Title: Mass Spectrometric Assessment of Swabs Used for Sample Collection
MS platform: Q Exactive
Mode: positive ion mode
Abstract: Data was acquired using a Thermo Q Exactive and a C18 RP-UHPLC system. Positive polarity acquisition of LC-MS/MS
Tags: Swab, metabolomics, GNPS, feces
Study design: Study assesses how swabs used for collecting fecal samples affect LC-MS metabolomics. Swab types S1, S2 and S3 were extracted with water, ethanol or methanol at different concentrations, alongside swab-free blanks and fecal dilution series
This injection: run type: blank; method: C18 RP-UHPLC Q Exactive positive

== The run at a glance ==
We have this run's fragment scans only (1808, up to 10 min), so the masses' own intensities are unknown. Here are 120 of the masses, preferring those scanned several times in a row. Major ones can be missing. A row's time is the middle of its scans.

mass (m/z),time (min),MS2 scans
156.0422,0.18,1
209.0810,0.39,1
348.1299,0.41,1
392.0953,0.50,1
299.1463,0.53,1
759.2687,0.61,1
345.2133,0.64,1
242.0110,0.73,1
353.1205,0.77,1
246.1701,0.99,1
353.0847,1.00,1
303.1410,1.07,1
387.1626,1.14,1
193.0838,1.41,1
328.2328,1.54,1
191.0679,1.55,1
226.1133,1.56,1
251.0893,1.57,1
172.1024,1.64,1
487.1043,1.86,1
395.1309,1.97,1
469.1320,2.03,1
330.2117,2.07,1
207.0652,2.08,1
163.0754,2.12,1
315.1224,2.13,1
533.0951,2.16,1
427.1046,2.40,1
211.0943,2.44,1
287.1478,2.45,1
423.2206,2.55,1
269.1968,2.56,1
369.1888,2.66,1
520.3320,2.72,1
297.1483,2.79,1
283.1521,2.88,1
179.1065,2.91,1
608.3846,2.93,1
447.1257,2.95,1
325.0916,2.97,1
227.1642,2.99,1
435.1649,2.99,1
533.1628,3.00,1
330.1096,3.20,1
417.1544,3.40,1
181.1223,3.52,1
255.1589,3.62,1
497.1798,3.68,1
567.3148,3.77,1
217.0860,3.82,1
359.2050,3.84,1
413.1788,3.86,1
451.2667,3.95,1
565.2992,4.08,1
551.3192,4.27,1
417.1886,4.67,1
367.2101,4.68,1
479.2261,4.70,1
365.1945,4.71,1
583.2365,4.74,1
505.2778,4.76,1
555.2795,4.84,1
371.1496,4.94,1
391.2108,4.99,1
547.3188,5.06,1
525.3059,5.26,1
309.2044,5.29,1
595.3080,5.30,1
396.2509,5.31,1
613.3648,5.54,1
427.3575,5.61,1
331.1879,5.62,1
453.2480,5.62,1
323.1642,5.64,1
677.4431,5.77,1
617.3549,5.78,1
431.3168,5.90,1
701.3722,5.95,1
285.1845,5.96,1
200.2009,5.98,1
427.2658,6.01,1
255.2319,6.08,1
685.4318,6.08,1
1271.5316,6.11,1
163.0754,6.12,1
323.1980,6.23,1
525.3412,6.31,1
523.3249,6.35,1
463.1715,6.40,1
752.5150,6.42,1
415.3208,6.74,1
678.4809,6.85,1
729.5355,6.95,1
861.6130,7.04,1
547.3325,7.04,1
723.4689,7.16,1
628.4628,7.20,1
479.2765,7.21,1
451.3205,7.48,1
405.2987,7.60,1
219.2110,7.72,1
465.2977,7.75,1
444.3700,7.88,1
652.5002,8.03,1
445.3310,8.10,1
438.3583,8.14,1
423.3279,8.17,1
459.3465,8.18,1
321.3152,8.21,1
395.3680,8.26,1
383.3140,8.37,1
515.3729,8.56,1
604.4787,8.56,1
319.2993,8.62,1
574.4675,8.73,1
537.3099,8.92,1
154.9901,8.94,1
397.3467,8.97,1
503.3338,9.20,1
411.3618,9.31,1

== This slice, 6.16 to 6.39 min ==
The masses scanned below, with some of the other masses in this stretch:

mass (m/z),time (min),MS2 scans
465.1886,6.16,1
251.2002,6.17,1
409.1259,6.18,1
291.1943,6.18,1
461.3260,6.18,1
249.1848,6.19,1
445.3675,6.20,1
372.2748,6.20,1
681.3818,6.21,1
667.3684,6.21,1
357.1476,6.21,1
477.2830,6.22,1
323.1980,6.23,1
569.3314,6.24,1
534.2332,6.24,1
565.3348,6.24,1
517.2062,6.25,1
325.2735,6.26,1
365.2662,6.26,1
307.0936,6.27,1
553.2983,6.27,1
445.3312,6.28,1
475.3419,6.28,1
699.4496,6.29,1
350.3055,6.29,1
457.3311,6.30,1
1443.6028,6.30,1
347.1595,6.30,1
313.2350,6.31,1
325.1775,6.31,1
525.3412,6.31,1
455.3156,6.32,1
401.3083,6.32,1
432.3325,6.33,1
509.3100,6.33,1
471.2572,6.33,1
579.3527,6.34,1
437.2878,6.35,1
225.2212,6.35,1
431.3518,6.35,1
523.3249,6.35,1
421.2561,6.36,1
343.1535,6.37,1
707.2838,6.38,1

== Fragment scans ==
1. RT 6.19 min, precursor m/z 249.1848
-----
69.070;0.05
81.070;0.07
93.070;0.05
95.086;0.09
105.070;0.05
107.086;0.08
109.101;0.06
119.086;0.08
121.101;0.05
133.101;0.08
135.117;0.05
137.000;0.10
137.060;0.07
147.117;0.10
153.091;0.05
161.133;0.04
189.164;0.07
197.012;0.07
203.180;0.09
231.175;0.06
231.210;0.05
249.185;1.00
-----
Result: The ion is C16H25O2+.
Peak formulas, by exact mass:
  69.070 = C5H9+
  81.070 = C6H9+
  93.070 = C7H9+
  95.086 = C7H11+
  105.070 = C8H9+
  107.086 = C8H11+
  109.101 = C8H13+
  119.086 = C9H11+
  133.101 = C10H13+
  135.117 = C10H15+
  137.060 = C8H9O2+
  147.117 = C11H15+
  153.091 = C9H13O2+ loss of C7H12
  161.133 = C12H17+ loss of C4H8O2
  189.164 = C14H21+ loss of C2H4O2
  203.180 = C15H23+ loss of CH2O2
  231.175 = C16H23O+ loss of H2O
  249.185 = precursor

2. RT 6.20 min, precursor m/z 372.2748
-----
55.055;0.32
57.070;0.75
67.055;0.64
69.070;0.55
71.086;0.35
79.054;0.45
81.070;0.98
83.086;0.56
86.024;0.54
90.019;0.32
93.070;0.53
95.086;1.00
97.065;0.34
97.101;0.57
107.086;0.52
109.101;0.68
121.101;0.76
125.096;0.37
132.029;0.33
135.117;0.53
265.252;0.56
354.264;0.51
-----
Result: Tentatively the lipid Cer 20:2;O4 (C20H37NO5, [M+H]+).
Peak formulas, by exact mass:
  55.055 = C4H7+
  57.070 = C4H9+
  67.055 = C5H7+
  69.070 = C5H9+
  71.086 = C5H11+
  79.054 = C6H7+
  81.070 = C6H9+
  83.086 = C6H11+
  86.024 = C3H4NO2+
  90.019 = C2H4NO3+
  93.070 = C7H9+
  95.086 = C7H11+
  97.065 = C6H9O+
  97.101 = C7H13+
  107.086 = C8H11+
  109.101 = C8H13+
  132.029 = C4H6NO4+
  135.117 = C10H15+
  265.252 = C18H33O+
  354.264 = C20H36NO4+ loss of H2O

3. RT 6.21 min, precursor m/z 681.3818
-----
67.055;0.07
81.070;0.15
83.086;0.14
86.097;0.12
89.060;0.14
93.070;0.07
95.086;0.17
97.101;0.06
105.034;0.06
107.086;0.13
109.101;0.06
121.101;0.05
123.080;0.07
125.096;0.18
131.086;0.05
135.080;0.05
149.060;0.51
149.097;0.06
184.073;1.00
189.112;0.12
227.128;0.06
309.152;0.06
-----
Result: By mass alone: 149.097 C10H13O+, 135.080 C9H11O+, 123.080 C8H11O+, 109.101 C8H13+, 107.086 C8H11+, 97.101 C7H13+, 95.086 C7H11+, 93.070 C7H9+, 89.060 C4H9O2+, 86.097 C5H12N+, 83.086 C6H11+, 81.070 C6H9+, 67.055 C5H7+.

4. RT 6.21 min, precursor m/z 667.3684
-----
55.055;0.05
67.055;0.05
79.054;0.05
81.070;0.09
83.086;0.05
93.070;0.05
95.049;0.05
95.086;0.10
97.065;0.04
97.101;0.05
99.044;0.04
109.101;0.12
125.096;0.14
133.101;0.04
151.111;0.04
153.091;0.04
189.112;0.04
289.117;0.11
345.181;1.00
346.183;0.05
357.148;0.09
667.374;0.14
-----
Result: [2M+Na]+ of C15H31O5P; best candidate, uncertain: butyl 3-dibutoxyphosphorylpropanoate, CCCCOC(=O)CCP(=O)(OCCCC)OCCCC. Another ion of the same compound would help confirm this.
Peak formulas, by exact mass:
  55.055 = C4H7+
  67.055 = C5H7+
  79.054 = C6H7+
  81.070 = C6H9+
  83.086 = C6H11+
  93.070 = C7H9+
  95.049 = C6H7O+
  95.086 = C7H11+
  97.065 = C6H9O+
  97.101 = C7H13+
  109.101 = C8H13+
  133.101 = C10H13+
  151.111 = C10H15O+
  153.091 = C9H13O2+
  189.112 = C9H17O4+
  289.117 = C11H23NaO5P+
  345.181 = C15H31NaO5P+
  667.374 = precursor

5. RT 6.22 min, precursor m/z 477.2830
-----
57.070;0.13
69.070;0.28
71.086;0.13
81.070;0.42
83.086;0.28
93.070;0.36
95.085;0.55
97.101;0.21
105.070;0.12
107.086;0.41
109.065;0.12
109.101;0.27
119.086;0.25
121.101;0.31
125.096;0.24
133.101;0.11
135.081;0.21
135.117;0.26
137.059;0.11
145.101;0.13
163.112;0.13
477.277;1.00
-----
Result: By mass alone: 163.112 C11H15O+, 145.101 C11H13+, 135.117 C10H15+, 135.081 C9H11O+, 133.101 C10H13+, 119.086 C9H11+, 109.101 C8H13+, 109.065 C7H9O+, 107.086 C8H11+, 105.070 C8H9+, 97.101 C7H13+, 95.085 C7H11+, 93.070 C7H9+, 83.086 C6H11+, 81.070 C6H9+, 71.086 C5H11+, 69.070 C5H9+, 57.070 C4H9+. Ranked ion formulas (unconfirmed): C27H41O7+, score 0.26.

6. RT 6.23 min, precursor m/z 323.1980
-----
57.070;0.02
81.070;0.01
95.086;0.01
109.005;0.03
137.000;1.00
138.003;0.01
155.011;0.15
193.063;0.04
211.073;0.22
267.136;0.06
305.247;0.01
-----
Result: Comes out with scan 4, and the two masses fit one molecule, C15H31O5P, as [2M+Na]+ there and [M+H]+ here. [M+H]+ of C15H31O5P, probably butyl 3-dibutoxyphosphorylpropanoate, CCCCOC(=O)CCP(=O)(OCCCC)OCCCC. Likely class: Organic phosphonic acids and derivatives.
Peak formulas, by exact mass:
  137.000 = C3H6O4P+
  155.011 = C3H8O5P+
  211.073 = C7H16O5P+
  267.136 = C11H24O5P+ loss of C4H8
Chance of each structure for C15H31O5P [M+H]+:
  butyl 3-dibutoxyphosphorylpropanoate, CCCCOC(=O)CCP(=O)(OCCCC)OCCCC 0.73
  something else 0.27

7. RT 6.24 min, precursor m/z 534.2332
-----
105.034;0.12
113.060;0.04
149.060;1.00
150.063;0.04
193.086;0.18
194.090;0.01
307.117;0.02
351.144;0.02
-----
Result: C27H36NO10+; most likely C27H32O10 as [M+NH4]+. No structure assigned.
Peak formulas, by exact mass:
  105.034 = C7H5O+
  113.060 = C6H9O2+
  149.060 = C9H9O2+
  193.086 = C11H13O3+
Chance of each structure for C27H32O10 [M+NH4]+:
  O=C(CCCC(=O)OCCOCCOC(=O)c1ccccc1)OCCOCCOC(=O)c1ccccc1 (in silico) 0.20
  something else 0.80

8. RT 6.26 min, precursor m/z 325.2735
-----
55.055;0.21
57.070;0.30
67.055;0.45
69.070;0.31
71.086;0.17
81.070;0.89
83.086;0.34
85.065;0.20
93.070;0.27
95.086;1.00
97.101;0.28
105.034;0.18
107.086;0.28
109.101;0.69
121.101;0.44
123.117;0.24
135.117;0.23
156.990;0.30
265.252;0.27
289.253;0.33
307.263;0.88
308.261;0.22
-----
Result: The ion is C20H37O3+.
Peak formulas, by exact mass:
  55.055 = C4H7+
  57.070 = C4H9+
  67.055 = C5H7+
  69.070 = C5H9+
  71.086 = C5H11+
  81.070 = C6H9+
  83.086 = C6H11+
  85.065 = C5H9O+
  93.070 = C7H9+
  95.086 = C7H11+
  97.101 = C7H13+
  105.034 = C7H5O+
  107.086 = C8H11+
  109.101 = C8H13+
  123.117 = C9H15+
  135.117 = C10H15+
  265.252 = C18H33O+ loss of C2H4O2
  289.253 = C20H33O+ loss of 2 H2O
  307.263 = C20H35O2+ loss of H2O

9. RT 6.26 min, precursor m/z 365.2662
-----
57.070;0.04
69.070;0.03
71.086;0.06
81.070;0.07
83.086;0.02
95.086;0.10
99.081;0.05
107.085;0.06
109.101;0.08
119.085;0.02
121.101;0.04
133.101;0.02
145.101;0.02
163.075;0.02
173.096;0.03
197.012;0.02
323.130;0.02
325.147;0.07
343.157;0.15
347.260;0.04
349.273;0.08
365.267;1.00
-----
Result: By mass alone: 145.101 C11H13+, 133.101 C10H13+, 119.085 C9H11+, 109.101 C8H13+, 107.085 C8H11+, 99.081 C6H11O+, 95.086 C7H11+, 83.086 C6H11+, 81.070 C6H9+, 71.086 C5H11+, 69.070 C5H9+, 57.070 C4H9+.

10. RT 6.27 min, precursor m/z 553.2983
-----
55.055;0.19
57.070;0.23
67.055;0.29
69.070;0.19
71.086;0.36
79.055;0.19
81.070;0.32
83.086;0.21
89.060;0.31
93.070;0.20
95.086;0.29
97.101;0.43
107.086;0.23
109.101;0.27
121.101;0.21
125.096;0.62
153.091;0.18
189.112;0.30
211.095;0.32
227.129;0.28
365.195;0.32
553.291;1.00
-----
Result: By mass alone: 109.101 C8H13+, 107.086 C8H11+, 97.101 C7H13+, 95.086 C7H11+, 93.070 C7H9+, 89.060 C4H9O2+, 83.086 C6H11+, 81.070 C6H9+, 79.055 C6H7+, 71.086 C5H11+, 69.070 C5H9+, 67.055 C5H7+, 57.070 C4H9+, 55.055 C4H7+. Possible markers: 89.060 (polyethylene glycol unit). Ranked ion formulas (unconfirmed): C27H46NaO10+, score 0.30.

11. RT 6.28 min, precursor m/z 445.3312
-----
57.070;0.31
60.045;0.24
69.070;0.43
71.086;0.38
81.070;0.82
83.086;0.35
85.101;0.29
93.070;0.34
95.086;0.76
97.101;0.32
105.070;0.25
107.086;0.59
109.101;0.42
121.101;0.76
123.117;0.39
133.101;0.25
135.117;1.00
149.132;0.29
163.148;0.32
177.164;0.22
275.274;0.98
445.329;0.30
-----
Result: The ion is C28H45O4+.
Peak formulas, by exact mass:
  57.070 = C4H9+
  69.070 = C5H9+
  71.086 = C5H11+
  81.070 = C6H9+
  83.086 = C6H11+
  85.101 = C6H13+
  93.070 = C7H9+
  95.086 = C7H11+
  97.101 = C7H13+
  105.070 = C8H9+
  107.086 = C8H11+
  109.101 = C8H13+
  123.117 = C9H15+
  133.101 = C10H13+
  135.117 = C10H15+
  149.132 = C11H17+
  163.148 = C12H19+
  177.164 = C13H21+
  275.274 = C20H35+
  445.329 = precursor

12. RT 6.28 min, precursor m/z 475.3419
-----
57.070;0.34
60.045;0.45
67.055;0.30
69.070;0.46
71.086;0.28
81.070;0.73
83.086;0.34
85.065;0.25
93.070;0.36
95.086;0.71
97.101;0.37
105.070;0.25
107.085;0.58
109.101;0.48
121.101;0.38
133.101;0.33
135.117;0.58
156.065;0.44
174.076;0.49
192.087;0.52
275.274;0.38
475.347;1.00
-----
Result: By mass alone: 156.065 C7H10NO3+, 135.117 C10H15+, 133.101 C10H13+, 109.101 C8H13+, 107.085 C8H11+, 105.070 C8H9+, 97.101 C7H13+, 95.086 C7H11+, 93.070 C7H9+, 85.065 C5H9O+, 83.086 C6H11+, 81.070 C6H9+, 71.086 C5H11+, 69.070 C5H9+, 67.055 C5H7+, 60.045 C2H6NO+, 57.070 C4H9+.

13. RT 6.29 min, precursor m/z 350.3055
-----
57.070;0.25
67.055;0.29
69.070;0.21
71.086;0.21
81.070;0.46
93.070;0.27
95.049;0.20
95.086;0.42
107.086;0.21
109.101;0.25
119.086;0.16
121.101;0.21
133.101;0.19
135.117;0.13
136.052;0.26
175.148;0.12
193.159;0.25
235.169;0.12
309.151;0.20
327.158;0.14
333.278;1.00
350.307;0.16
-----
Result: The ion is C22H40NO2+.
Peak formulas, by exact mass:
  57.070 = C4H9+
  67.055 = C5H7+
  69.070 = C5H9+
  71.086 = C5H11+
  81.070 = C6H9+
  93.070 = C7H9+
  95.049 = C6H7O+
  95.086 = C7H11+
  107.086 = C8H11+
  109.101 = C8H13+
  119.086 = C9H11+
  133.101 = C10H13+
  135.117 = C10H15+
  136.052 = C8H8O2+•
  175.148 = C13H19+
  193.159 = C13H21O+
  235.169 = C15H23O2+
  333.278 = C22H37O2+ loss of NH3
  350.307 = precursor

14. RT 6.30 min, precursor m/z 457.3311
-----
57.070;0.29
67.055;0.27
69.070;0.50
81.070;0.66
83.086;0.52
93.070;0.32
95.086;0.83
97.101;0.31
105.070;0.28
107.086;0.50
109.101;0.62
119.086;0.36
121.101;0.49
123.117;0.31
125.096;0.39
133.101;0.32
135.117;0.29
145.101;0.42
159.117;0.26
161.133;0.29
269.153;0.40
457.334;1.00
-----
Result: C29H45O4+; most likely C29H44O4 as [M+H]+. No structure assigned. Likely class: Prenol lipids. This scan alone may not settle the call.
Peak formulas, by exact mass:
  57.070 = C4H9+
  67.055 = C5H7+
  69.070 = C5H9+
  81.070 = C6H9+
  83.086 = C6H11+
  93.070 = C7H9+
  95.086 = C7H11+
  97.101 = C7H13+
  105.070 = C8H9+
  107.086 = C8H11+
  109.101 = C8H13+
  119.086 = C9H11+
  123.117 = C9H15+
  133.101 = C10H13+
  135.117 = C10H15+
  145.101 = C11H13+
  159.117 = C12H15+
  161.133 = C12H17+
  269.153 = C18H21O2+
  457.334 = precursor
Chance of each structure for C29H44O4 [M+H]+:
  CC(=CCCC(C)=CCCC1(C)CCc2c(C)c(O)c(C)c(C)c2O1)CCC=C(CO)CO 0.13
  CC(=CCCC1(C)CCc2c(C)c(O)c(C)c(C)c2O1)CCC=C(C)CCCC(C)C(=O)O (in silico) 0.04
  something else 0.83

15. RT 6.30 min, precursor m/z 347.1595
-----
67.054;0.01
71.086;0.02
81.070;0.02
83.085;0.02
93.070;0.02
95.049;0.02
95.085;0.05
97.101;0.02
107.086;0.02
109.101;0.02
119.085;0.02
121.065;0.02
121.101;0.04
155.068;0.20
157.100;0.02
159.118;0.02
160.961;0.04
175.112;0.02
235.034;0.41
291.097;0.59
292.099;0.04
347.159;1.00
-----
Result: C14H29NaO6P+; most likely C14H29O6P as [M+Na]+. No structure assigned.
Peak formulas, by exact mass:
  81.070 = C6H9+
  95.085 = C7H11+
  109.101 = C8H13+
  155.068 = C6H12NaO3+
  160.961 = C2H3NaO5P+
  235.034 = C6H13NaO6P+
  291.097 = C10H21NaO6P+ loss of C4H8
  347.159 = precursor
Chance of each structure for C14H29O6P [M+Na]+:
  CCCCOC(=O)COP(=O)(OCCCC)OCCCC (in silico) 0.17
  something else 0.83

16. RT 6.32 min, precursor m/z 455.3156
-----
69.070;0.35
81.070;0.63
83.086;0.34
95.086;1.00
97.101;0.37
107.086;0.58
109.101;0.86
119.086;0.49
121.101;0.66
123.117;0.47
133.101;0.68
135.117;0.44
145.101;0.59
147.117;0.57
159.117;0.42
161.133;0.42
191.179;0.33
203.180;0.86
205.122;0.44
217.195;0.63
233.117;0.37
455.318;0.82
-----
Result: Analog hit: 3-O-acetyl-11-hydroxy-beta-boswellic acid | CC(=O)OC1CCC2(C)C(CCC3(C)C2C(O)C=C2C4C(C)C(C)CCC4(C)CCC23C)C1(C)C(=O)O | [M+H-H2O]+ | delta -42.0470 | -C3H6. (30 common, 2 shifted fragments) Ion formula C29H43O4+. The formula is firmer than the structure.
Peak formulas, by exact mass:
  69.070 = C5H9+
  81.070 = C6H9+
  95.086 = C7H11+
  107.086 = C8H11+
  109.101 = C8H13+
  119.086 = C9H11+
  123.117 = C9H15+
  133.101 = C10H13+
  135.117 = C10H15+
  145.101 = C11H13+
  147.117 = C11H15+
  159.117 = C12H15+
  161.133 = C12H17+
  191.179 = C14H23+
  203.180 = C15H23+
  217.195 = C16H25+
  455.318 = precursor

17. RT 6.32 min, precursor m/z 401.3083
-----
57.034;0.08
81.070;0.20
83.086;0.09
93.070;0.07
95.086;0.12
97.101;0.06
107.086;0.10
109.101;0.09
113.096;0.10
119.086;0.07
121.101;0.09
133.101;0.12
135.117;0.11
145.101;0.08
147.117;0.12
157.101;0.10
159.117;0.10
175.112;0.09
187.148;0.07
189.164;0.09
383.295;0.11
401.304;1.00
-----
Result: Ranked ion formulas (unconfirmed): C23H45O3S+, score 0.65. Under C23H45O3S+: fragment formulas: 189.164 C14H21+, 187.148 C14H19+, 175.112 C12H15O+, 159.117 C12H15+, 157.101 C12H13+, 147.117 C11H15+, 145.101 C11H13+, 135.117 C10H15+, 133.101 C10H13+, 119.086 C9H11+, 113.096 C7H13O+, 109.101 C8H13+, 107.086 C8H11+, 97.101 C7H13+, 95.086 C7H11+, 93.070 C7H9+, 83.086 C6H11+, 81.070 C6H9+, 57.034 C3H5O+.

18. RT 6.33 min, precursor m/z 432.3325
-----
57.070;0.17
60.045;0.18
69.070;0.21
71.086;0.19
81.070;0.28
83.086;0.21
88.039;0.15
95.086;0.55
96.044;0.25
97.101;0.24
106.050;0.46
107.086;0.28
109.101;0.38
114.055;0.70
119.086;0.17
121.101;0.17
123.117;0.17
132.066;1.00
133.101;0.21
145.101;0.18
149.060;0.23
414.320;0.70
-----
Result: By mass alone: 145.101 C11H13+, 133.101 C10H13+, 132.066 C5H10NO3+, 123.117 C9H15+, 119.086 C9H11+, 114.055 C5H8NO2+, 109.101 C8H13+, 107.086 C8H11+, 106.050 C3H8NO3+, 97.101 C7H13+, 96.044 C5H6NO+, 95.086 C7H11+, 88.039 C3H6NO2+, 83.086 C6H11+, 81.070 C6H9+, 71.086 C5H11+, 69.070 C5H9+, 60.045 C2H6NO+, 57.070 C4H9+.

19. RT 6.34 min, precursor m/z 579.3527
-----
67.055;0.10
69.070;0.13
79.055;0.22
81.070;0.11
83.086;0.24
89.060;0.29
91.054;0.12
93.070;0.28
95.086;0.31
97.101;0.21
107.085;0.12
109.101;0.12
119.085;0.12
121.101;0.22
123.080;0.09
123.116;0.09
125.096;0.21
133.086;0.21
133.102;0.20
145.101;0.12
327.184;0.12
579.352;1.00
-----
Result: Ranked ion formulas (unconfirmed): C32H51O9+, score 0.85. Under C32H51O9+: fragments: 145.101 C11H13+, 133.102 C10H13+, 123.080 C8H11O+, 119.085 C9H11+, 109.101 C8H13+, 107.085 C8H11+, 97.101 C7H13+, 95.086 C7H11+, 93.070 C7H9+, 91.054 C7H7+, 83.086 C6H11+, 81.070 C6H9+, 79.055 C6H7+, 69.070 C5H9+, 67.055 C5H7+.

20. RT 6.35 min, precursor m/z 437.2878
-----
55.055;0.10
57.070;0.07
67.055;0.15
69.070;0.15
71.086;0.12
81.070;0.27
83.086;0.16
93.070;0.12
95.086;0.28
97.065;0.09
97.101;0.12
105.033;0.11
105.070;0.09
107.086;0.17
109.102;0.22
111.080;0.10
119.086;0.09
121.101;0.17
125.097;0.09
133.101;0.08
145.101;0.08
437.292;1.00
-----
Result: By mass alone: 145.101 C11H13+, 133.101 C10H13+, 119.086 C9H11+, 111.080 C7H11O+, 109.102 C8H13+, 107.086 C8H11+, 105.070 C8H9+, 97.101 C7H13+, 97.065 C6H9O+, 95.086 C7H11+, 93.070 C7H9+, 83.086 C6H11+, 81.070 C6H9+, 71.086 C5H11+, 69.070 C5H9+, 67.055 C5H7+, 57.070 C4H9+, 55.055 C4H7+. Ranked ion formulas (unconfirmed): C23H42NaO6+, score 0.09; C29H41OS+, score 0.08.

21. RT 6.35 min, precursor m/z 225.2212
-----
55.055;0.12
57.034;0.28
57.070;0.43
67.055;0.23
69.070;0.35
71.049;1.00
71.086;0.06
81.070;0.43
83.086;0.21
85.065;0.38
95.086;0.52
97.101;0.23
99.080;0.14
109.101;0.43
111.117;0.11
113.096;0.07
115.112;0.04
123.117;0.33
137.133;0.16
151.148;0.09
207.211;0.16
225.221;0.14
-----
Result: The ion is C15H29O+.
Peak formulas, by exact mass:
  55.055 = C4H7+
  57.034 = C3H5O+
  57.070 = C4H9+
  67.055 = C5H7+
  69.070 = C5H9+
  71.049 = C4H7O+
  71.086 = C5H11+
  81.070 = C6H9+
  83.086 = C6H11+
  85.065 = C5H9O+
  95.086 = C7H11+
  97.101 = C7H13+
  99.080 = C6H11O+
  109.101 = C8H13+
  111.117 = C8H15+
  113.096 = C7H13O+
  115.112 = C7H15O+
  123.117 = C9H15+
  137.133 = C10H17+ loss of C5H12O
  151.148 = C11H19+ loss of C4H10O
  207.211 = C15H27+ loss of H2O
  225.221 = precursor

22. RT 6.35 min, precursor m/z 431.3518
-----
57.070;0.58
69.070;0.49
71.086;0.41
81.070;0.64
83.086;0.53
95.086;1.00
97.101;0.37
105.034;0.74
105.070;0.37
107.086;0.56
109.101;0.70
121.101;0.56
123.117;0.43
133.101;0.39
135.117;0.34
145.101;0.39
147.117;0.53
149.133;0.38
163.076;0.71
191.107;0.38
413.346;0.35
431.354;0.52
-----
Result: The ion is C28H47O3+.
Peak formulas, by exact mass:
  57.070 = C4H9+
  69.070 = C5H9+
  71.086 = C5H11+
  81.070 = C6H9+
  83.086 = C6H11+
  95.086 = C7H11+
  97.101 = C7H13+
  105.034 = C7H5O+
  105.070 = C8H9+
  107.086 = C8H11+
  109.101 = C8H13+
  123.117 = C9H15+
  133.101 = C10H13+
  135.117 = C10H15+
  145.101 = C11H13+
  147.117 = C11H15+
  149.133 = C11H17+
  163.076 = C10H11O2+
  191.107 = C12H15O2+
  431.354 = precursor

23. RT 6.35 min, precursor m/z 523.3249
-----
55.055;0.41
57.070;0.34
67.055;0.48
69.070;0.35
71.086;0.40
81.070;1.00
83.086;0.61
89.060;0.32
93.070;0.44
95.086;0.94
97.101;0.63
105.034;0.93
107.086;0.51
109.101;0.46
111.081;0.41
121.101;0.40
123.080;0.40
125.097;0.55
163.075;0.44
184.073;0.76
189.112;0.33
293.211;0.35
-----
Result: By mass alone: 123.080 C8H11O+, 111.081 C7H11O+, 109.101 C8H13+, 107.086 C8H11+, 97.101 C7H13+, 95.086 C7H11+, 93.070 C7H9+, 89.060 C4H9O2+, 83.086 C6H11+, 81.070 C6H9+, 71.086 C5H11+, 69.070 C5H9+, 67.055 C5H7+, 57.070 C4H9+, 55.055 C4H7+. Possible markers: 89.060 (polyethylene glycol unit). Ranked ion formulas (unconfirmed): C29H47O8+, score 0.30.

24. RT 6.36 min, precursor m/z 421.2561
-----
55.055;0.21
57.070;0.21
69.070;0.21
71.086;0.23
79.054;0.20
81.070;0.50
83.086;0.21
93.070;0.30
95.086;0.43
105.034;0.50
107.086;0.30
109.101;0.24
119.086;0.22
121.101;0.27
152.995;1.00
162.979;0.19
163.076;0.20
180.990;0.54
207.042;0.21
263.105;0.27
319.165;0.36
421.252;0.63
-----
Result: By mass alone: 119.086 C9H11+, 109.101 C8H13+, 107.086 C8H11+, 95.086 C7H11+, 93.070 C7H9+, 83.086 C6H11+, 81.070 C6H9+, 79.054 C6H7+, 71.086 C5H11+, 69.070 C5H9+, 57.070 C4H9+, 55.055 C4H7+. Ranked ion formulas (unconfirmed): C22H38NaO6+, score 0.10. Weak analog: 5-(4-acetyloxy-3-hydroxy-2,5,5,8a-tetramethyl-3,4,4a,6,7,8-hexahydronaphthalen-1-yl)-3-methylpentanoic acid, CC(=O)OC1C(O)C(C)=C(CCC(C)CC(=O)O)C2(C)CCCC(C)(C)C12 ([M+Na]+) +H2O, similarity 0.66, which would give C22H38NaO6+.

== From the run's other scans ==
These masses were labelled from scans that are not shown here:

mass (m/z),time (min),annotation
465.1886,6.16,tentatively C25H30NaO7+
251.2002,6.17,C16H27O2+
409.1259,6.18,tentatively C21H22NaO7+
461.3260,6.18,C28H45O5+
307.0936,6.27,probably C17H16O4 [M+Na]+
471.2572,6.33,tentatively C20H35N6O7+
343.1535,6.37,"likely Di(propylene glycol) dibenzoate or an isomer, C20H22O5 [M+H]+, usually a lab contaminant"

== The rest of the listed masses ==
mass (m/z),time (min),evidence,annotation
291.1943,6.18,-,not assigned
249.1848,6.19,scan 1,C16H25O2+
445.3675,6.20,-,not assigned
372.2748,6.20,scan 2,"tentatively Cer 20:2;O4, C20H37NO5 [M+H]+"
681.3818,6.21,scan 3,not assigned
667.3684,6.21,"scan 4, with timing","probably [2M+Na]+ of the molecule that gives 323.1980 (likely butyl 3-dibutoxyphosphorylpropanoate), usually a lab contaminant"
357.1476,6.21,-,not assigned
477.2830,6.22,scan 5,not assigned
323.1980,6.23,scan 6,"likely butyl 3-dibutoxyphosphorylpropanoate, C15H31O5P [M+H]+, usually a lab contaminant"
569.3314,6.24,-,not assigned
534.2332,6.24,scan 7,probably C27H32O10 [M+NH4]+
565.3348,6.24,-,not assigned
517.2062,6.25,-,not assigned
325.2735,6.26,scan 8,C20H37O3+
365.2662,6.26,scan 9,not assigned
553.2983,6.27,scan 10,not assigned
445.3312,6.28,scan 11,C28H45O4+
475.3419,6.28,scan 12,not assigned
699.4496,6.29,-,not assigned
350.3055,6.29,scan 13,C22H40NO2+
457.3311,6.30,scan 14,probably C29H44O4 [M+H]+
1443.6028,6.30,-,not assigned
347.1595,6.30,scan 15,probably C14H29O6P [M+Na]+
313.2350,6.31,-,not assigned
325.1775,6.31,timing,probably [M+H]+ of the molecule that gives 347.1595 (C14H29O6P)
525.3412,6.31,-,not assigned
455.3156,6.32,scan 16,C29H43O4+
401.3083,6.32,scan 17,not assigned
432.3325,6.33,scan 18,not assigned
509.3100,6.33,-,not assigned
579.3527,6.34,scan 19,not assigned
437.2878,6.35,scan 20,not assigned
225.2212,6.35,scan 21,C15H29O+
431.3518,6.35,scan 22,C28H47O3+
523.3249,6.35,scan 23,not assigned
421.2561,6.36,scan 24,not assigned
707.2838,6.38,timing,"probably [2M+Na]+ of the molecule that gives 343.1535 (likely Di(propylene glycol) dibenzoate or an isomer), usually a lab contaminant"

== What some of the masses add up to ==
- At 6.23 min, 2 masses probably come from one molecule, likely butyl 3-dibutoxyphosphorylpropanoate (C15H31O5P), usually a lab contaminant: 323.1980 [M+H]+ and 667.3684 [2M+Na]+.
- At 6.30 min, 2 masses probably come from one molecule, C14H29O6P: 347.1595 [M+Na]+ and 325.1775 [M+H]+.
- At 6.37 min, 2 masses probably come from one molecule, likely Di(propylene glycol) dibenzoate or an isomer (C20H22O5), usually a lab contaminant: 343.1535 [M+H]+ and 707.2838 [2M+Na]+.